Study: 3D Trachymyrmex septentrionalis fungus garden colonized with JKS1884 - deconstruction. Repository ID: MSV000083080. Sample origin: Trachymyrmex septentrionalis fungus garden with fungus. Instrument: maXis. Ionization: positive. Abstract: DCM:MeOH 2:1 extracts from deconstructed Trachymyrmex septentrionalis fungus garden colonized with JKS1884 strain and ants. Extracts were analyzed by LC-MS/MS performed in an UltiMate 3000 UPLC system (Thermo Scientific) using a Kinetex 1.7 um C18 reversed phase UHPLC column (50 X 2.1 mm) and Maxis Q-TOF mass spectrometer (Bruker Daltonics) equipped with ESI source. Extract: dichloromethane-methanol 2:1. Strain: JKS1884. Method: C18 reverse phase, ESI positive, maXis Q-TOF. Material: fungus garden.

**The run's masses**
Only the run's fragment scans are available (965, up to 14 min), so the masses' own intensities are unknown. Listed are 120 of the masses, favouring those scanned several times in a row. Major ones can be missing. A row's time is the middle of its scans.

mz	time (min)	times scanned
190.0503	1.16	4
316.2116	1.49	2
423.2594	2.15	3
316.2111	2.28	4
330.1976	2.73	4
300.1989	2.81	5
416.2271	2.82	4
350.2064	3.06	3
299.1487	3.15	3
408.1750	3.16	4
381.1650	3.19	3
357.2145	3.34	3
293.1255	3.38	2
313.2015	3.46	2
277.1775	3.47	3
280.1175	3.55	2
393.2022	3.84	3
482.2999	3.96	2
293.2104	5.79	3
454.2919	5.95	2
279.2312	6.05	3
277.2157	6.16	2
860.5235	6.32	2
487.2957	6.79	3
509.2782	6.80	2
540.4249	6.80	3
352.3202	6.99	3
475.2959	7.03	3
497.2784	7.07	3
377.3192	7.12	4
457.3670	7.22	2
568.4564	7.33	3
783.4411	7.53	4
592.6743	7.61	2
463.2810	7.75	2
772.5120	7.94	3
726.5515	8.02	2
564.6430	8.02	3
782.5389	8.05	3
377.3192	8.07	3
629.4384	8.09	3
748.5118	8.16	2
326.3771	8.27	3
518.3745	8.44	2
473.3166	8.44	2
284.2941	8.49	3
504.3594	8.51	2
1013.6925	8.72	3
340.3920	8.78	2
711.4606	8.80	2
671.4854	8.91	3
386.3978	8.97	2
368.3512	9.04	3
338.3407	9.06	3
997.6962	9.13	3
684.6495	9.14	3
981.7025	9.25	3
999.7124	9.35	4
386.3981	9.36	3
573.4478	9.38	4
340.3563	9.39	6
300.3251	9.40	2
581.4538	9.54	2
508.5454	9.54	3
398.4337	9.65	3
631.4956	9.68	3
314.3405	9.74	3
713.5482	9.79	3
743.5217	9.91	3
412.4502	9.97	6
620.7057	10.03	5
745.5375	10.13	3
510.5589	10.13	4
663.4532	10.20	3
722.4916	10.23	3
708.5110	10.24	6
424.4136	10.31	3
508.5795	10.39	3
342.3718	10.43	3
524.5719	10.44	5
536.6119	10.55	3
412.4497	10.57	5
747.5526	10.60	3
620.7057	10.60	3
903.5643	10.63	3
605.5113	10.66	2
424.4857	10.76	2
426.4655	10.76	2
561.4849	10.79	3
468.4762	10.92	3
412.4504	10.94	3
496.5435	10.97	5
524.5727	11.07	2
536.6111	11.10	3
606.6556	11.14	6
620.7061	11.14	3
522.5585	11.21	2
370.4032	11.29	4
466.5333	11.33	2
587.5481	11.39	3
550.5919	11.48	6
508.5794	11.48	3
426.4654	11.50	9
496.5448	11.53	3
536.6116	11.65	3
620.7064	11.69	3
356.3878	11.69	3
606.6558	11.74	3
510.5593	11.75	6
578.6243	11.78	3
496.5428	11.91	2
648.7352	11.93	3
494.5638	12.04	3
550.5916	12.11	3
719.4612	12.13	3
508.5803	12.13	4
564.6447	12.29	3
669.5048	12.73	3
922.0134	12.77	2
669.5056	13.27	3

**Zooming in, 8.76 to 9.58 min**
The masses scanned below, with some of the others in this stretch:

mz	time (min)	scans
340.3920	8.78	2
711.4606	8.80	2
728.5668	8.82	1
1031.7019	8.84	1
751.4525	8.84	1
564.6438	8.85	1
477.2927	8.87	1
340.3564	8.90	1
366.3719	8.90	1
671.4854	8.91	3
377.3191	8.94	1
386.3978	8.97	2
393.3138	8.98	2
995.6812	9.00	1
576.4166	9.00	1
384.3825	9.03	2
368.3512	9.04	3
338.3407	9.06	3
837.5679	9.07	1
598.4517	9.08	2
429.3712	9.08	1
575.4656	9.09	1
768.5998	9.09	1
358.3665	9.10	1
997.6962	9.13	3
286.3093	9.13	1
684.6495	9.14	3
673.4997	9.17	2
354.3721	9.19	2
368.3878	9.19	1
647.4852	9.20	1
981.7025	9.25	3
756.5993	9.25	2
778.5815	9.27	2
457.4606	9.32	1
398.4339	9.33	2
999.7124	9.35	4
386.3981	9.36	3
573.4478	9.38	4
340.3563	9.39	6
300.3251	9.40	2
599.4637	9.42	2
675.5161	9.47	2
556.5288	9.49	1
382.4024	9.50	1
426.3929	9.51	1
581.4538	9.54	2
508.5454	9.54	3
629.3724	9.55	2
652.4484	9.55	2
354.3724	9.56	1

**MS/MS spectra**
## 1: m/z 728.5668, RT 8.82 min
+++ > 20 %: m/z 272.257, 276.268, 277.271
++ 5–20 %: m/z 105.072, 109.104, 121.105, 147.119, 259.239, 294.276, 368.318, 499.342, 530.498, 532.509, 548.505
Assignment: Ion C41H78NO9+, likely [M+H]+ of C41H77NO9; structure open. Class: Sphingolipids. A better scan would help confirm this.
Assigned peaks: m/z 548.505 C35H66NO3+; m/z 532.509 C35H66NO2+; m/z 368.318 C22H42NO3+; m/z 276.268 C19H34N+

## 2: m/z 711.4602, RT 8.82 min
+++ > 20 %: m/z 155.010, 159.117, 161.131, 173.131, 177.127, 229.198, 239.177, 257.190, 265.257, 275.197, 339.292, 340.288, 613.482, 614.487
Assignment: Low-mass fragments fit 159.117 C12H15+.

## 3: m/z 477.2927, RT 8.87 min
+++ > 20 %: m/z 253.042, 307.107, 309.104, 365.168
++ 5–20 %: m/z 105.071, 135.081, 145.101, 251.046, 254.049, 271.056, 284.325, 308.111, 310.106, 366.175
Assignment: Low-mass fragments fit 145.101 C11H13+, 135.081 C9H11O+.

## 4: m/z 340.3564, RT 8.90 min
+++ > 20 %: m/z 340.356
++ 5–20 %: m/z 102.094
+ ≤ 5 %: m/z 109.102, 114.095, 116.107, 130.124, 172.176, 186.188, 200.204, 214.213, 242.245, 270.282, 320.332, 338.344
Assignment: Best ion formula, uncertain: C22H46NO+. A better scan would help confirm this.

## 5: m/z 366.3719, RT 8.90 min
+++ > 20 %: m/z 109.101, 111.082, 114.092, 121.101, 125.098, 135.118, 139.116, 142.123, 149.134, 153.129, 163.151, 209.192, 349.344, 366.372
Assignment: Best ion formula, uncertain: C24H48NO+. A better scan would help confirm this.

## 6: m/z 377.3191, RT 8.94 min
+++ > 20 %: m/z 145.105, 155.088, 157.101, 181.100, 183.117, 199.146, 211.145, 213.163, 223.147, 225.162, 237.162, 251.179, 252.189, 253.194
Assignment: Best ion formula, uncertain: C28H41+. A better scan would help confirm this.

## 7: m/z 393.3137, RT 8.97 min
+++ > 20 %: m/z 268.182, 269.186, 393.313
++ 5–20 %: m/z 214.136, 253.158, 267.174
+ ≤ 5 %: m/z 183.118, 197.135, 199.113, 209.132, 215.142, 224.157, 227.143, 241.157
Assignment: Best ion formula, uncertain: C28H41O+. A better scan would help confirm this.
Assigned peaks: m/z 393.313 precursor; m/z 268.182 C19H24O+•; m/z 267.174 C19H23O+; m/z 253.158 C18H21O+; m/z 227.143 C16H19O+; m/z 215.142 C15H19O+; m/z 209.132 C16H17+; m/z 199.113 C14H15O+; m/z 183.118 C14H15+
Chance of each structure: 14% 1alpha,25-dihydroxyvitamin D2, C=C1C(=CC=C2CCCC3(C)C2CCC3C(C)C=CC(C)C(C)(C)O)CC(O)CC1O as [M+H-2H2O]+; 4% ergosta-7,9(11),22-trien-3beta,5beta,6beta-triol, CC(C)C(C)C=CC(C)C1CCC2C3=CC(O)C4(O)CC(O)CCC4(C)C3=CCC21C as [M+H-2H2O]+; 3% C=C(C=CC(C)C1CCC2C3=CC=C4CCCCC4(C)C3CCC21C)C(C)C=O as [M+H]+; 79% not listed

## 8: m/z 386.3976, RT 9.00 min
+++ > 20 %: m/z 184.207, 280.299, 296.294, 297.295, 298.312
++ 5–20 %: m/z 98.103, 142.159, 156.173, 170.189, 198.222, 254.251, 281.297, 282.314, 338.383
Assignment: Best ion formula, uncertain: C24H52NO2+. A better scan would help confirm this. Much of the strong signal is not assigned to this ion.

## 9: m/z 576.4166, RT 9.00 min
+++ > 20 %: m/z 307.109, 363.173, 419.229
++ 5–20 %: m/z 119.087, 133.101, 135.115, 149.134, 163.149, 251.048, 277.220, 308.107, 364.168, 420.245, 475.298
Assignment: Low-mass fragments fit 163.149 C12H19+, 133.101 C10H13+.

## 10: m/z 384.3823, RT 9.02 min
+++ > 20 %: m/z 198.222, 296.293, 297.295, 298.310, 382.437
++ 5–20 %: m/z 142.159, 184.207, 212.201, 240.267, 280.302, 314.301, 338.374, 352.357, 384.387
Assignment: Ion formula C24H50NO2+; adduct and structure open. A better scan would help confirm this.

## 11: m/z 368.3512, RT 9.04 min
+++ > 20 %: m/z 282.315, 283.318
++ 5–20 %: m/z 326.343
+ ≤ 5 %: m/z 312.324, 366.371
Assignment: Ion formula C23H46NO2+; adduct and structure open.
Assigned peaks: m/z 326.343 C21H44NO+; m/z 282.315 C19H40N+

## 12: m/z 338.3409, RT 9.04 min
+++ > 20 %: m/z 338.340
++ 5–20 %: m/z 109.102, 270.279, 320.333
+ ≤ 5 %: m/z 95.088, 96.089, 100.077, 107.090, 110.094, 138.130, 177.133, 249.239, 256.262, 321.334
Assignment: Best ion formula, uncertain: C22H44NO+. A better scan would help confirm this.
Assigned peaks: m/z 338.340 precursor; m/z 320.333 C22H42N+; m/z 270.279 C17H36NO+; m/z 109.102 C8H13+; m/z 100.077 C5H10NO+

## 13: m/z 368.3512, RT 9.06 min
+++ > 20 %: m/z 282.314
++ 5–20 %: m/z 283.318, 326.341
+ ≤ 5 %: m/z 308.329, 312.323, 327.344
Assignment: Best ion formula, uncertain: C23H46NO2+. A better scan would help confirm this.

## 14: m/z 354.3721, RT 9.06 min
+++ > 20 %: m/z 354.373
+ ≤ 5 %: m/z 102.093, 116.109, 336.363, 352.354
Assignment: Best ion formula, uncertain: C23H48NO+. A better scan would help confirm this.

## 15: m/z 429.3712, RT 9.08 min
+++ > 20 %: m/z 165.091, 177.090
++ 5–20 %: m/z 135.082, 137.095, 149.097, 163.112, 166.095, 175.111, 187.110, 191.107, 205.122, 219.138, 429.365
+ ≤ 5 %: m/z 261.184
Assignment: Ion C29H49O2+, likely [M+H]+ of C29H48O2; structure open. Class: Prenol lipids.
Assigned peaks: m/z 261.184 C17H25O2+; m/z 219.138 C14H19O2+; m/z 205.122 C13H17O2+; m/z 191.107 C12H15O2+; m/z 175.111 C12H15O+; m/z 165.091 C10H13O2+; m/z 163.112 C11H15O+; m/z 149.097 C10H13O+

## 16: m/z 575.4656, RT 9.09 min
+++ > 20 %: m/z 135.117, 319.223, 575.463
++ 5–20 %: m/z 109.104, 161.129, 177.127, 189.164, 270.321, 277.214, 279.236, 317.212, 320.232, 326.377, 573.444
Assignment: Low-mass fragments fit 135.117 C10H15+.

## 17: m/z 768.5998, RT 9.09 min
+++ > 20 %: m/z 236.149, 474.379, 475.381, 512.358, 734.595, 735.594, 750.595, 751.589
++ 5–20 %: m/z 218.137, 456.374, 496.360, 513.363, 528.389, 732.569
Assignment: Neutral losses: H2O to 750.595.

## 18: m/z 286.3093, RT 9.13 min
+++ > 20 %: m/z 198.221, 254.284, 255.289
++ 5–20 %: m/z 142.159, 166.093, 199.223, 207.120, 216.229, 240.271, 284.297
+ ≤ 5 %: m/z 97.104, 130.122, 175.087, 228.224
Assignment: Best ion formula, uncertain: C18H40NO+. A better scan would help confirm this.
Assigned peaks: m/z 254.284 C17H36N+; m/z 198.221 C13H28N+; m/z 142.159 C9H20N+; m/z 130.122 C7H16NO+

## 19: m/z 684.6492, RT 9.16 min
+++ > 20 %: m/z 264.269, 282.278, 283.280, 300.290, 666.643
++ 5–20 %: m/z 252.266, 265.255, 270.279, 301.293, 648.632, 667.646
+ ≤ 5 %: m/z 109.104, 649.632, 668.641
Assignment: Tentatively the lipid Cer 42:0;O4 (C42H85NO5, [M+H]+).
Assigned peaks: m/z 666.643 C42H84NO4+; m/z 648.632 C42H82NO3+; m/z 300.290 C18H38NO2+; m/z 282.278 C18H36NO+; m/z 270.279 C17H36NO+; m/z 264.269 C18H34N+

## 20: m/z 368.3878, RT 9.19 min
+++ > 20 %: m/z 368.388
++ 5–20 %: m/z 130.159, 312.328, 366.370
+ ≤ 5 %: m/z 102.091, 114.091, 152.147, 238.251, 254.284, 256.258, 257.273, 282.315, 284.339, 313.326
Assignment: Ion formula C24H50NO+; adduct and structure open. A better scan would help confirm this.
Assigned peaks: m/z 368.388 precursor; m/z 312.328 C20H42NO+; m/z 282.315 C19H40N+; m/z 254.284 C17H36N+; m/z 130.159 C8H20N+; m/z 114.091 C6H12NO+; m/z 102.091 C5H12NO+

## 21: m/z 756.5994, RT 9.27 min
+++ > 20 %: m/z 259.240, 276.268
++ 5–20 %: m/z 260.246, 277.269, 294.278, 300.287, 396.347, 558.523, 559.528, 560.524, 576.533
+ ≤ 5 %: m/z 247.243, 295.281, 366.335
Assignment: Ion C43H82NO9+, likely [M+H]+ of C43H81NO9; structure open. Class: Sphingolipids.
Assigned peaks: m/z 576.533 C37H70NO3+; m/z 560.524 C33H70NO5+; m/z 396.347 C24H46NO3+; m/z 294.278 C19H36NO+; m/z 276.268 C19H34N+; m/z 247.243 C18H31+

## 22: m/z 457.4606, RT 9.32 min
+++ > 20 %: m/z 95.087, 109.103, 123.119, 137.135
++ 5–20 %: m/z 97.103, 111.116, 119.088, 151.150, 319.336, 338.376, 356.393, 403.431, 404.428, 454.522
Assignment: Ion C29H61O3+, likely [M+H]+ of C29H60O3; structure open. Much of the strong signal is not assigned to this ion.

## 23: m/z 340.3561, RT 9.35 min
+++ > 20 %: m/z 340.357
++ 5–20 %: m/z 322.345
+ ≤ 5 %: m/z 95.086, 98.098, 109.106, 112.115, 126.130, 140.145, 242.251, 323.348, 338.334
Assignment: Ion formula C22H46NO+; adduct and structure open. A better scan would help confirm this.

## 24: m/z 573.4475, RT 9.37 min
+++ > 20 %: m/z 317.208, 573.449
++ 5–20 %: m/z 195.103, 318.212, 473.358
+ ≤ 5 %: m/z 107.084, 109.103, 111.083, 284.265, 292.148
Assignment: Best ion formula, uncertain: C34H62NaO5+.
Assigned peaks: m/z 573.449 precursor; m/z 317.208 C18H30NaO3+; m/z 195.103 C11H15O3+

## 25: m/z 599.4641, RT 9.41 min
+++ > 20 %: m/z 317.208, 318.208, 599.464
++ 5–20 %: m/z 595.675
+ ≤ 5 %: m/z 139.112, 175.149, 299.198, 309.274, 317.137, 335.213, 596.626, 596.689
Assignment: Best ion formula, uncertain: C36H64NaO5+.
Assigned peaks: m/z 599.464 precursor; m/z 317.208 C18H30NaO3+
Chance of each structure for C36H64O5 [M+Na]+: 9% 13-[(Z)-octadec-9-enoyl]oxy-12-oxooctadec-9-enoic acid, CCCCCCCCC=CCCCCCCCC(=O)OC(CCCCC)C(=O)CC=CCCCCCCCC(=O)O; 3% CCCCCC=CC(OC(=O)CCCCCCCC=CCCCCCCCC)C1OC1CCCCCCCC(=O)O (in silico); 88% not listed

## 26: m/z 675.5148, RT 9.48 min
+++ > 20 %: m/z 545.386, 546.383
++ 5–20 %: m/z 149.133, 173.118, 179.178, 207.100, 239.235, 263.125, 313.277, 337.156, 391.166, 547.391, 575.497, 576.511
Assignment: Low-mass fragments fit 173.118 C9H17O3+, 149.133 C11H17+.

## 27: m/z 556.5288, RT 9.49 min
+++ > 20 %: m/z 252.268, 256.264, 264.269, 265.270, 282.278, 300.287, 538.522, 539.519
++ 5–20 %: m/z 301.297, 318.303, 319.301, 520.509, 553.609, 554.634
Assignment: Ion formula C34H70NO4+; adduct and structure open. A better scan would help confirm this.

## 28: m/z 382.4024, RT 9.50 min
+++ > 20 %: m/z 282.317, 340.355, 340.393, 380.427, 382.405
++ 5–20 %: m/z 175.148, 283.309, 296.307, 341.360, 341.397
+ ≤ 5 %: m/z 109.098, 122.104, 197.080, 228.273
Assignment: Best ion formula, uncertain: C25H52NO+. A better scan would help confirm this.
Assigned peaks: m/z 382.405 precursor; m/z 340.393 C23H50N+; m/z 282.317 C19H40N+

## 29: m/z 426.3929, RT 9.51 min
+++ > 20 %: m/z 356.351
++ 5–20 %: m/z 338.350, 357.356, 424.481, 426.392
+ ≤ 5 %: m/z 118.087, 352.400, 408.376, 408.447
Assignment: Ion formula C26H52NO3+; adduct and structure open. A better scan would help confirm this.

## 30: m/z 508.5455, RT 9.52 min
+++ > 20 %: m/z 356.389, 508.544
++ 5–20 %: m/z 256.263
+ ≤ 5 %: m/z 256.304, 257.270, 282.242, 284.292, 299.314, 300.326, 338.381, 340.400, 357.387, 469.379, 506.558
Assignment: Ion formula C34H70NO+; adduct and structure open.
Assigned peaks: m/z 508.544 precursor; m/z 356.389 C23H50NO+; m/z 338.381 C23H48N+; m/z 300.326 C19H42NO+; m/z 256.263 C16H34NO+
Chance of each structure for C34H69NO [M+H]+: 15% N-octadecylhexadecanamide, CCCCCCCCCCCCCCCCCCNC(=O)CCCCCCCCCCCCCCC; 85% not listed

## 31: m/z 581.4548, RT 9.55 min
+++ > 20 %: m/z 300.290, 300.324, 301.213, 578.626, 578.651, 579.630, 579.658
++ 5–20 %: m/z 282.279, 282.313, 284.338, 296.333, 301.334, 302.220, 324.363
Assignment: Best ion formula, uncertain: C36H62NaO4+. Much of the strong signal is not assigned to this ion.

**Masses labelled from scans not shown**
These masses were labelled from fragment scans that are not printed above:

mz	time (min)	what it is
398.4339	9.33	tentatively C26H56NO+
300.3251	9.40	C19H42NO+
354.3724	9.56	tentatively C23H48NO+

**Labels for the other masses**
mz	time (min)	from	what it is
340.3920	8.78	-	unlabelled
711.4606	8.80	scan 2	unlabelled
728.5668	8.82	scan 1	probably C41H77NO9 [M+H]+
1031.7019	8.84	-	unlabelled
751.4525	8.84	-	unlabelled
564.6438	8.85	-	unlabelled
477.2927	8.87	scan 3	unlabelled
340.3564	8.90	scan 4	tentatively C22H46NO+
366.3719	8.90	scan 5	tentatively C24H48NO+
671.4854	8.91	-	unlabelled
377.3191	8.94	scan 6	tentatively C28H41+
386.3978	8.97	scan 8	tentatively C24H52NO2+ (the spectrum may be mixed)
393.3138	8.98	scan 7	tentatively C28H41O+
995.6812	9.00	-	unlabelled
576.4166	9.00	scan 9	unlabelled
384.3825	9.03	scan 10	probably C24H50NO2+
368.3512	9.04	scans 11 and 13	C23H46NO2+
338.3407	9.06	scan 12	tentatively C22H44NO+
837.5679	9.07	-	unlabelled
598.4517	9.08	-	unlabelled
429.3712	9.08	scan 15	probably C29H48O2 [M+H]+
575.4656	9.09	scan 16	unlabelled
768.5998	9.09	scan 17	unlabelled
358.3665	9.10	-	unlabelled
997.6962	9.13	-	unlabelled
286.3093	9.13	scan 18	tentatively C18H40NO+
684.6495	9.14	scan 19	tentatively Cer 42:0;O4, C42H85NO5 [M+H]+
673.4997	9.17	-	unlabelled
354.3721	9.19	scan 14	tentatively C23H48NO+
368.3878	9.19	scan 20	probably C24H50NO+
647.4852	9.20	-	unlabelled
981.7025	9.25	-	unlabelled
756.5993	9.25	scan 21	probably C43H81NO9 [M+H]+
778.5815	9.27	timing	probably [M+Na]+ of the molecule that gives 756.5993 (C43H81NO9)
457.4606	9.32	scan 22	probably C29H60O3 [M+H]+ (the spectrum may be mixed)
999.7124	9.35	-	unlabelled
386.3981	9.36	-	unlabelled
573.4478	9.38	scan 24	tentatively C34H62NaO5+
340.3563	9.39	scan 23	probably C22H46NO+
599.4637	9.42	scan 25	tentatively C36H64NaO5+
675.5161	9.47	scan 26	unlabelled
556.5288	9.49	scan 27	probably C34H70NO4+
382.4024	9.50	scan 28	tentatively C25H52NO+
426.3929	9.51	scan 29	probably C26H52NO3+
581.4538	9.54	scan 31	tentatively C36H62NaO4+ (the spectrum may be mixed)
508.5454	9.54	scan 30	C34H70NO+
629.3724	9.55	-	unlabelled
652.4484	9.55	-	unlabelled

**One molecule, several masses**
- At 9.25 min, 2 masses probably come from one molecule, C43H81NO9: 756.5993 [M+H]+ and 778.5815 [M+Na]+.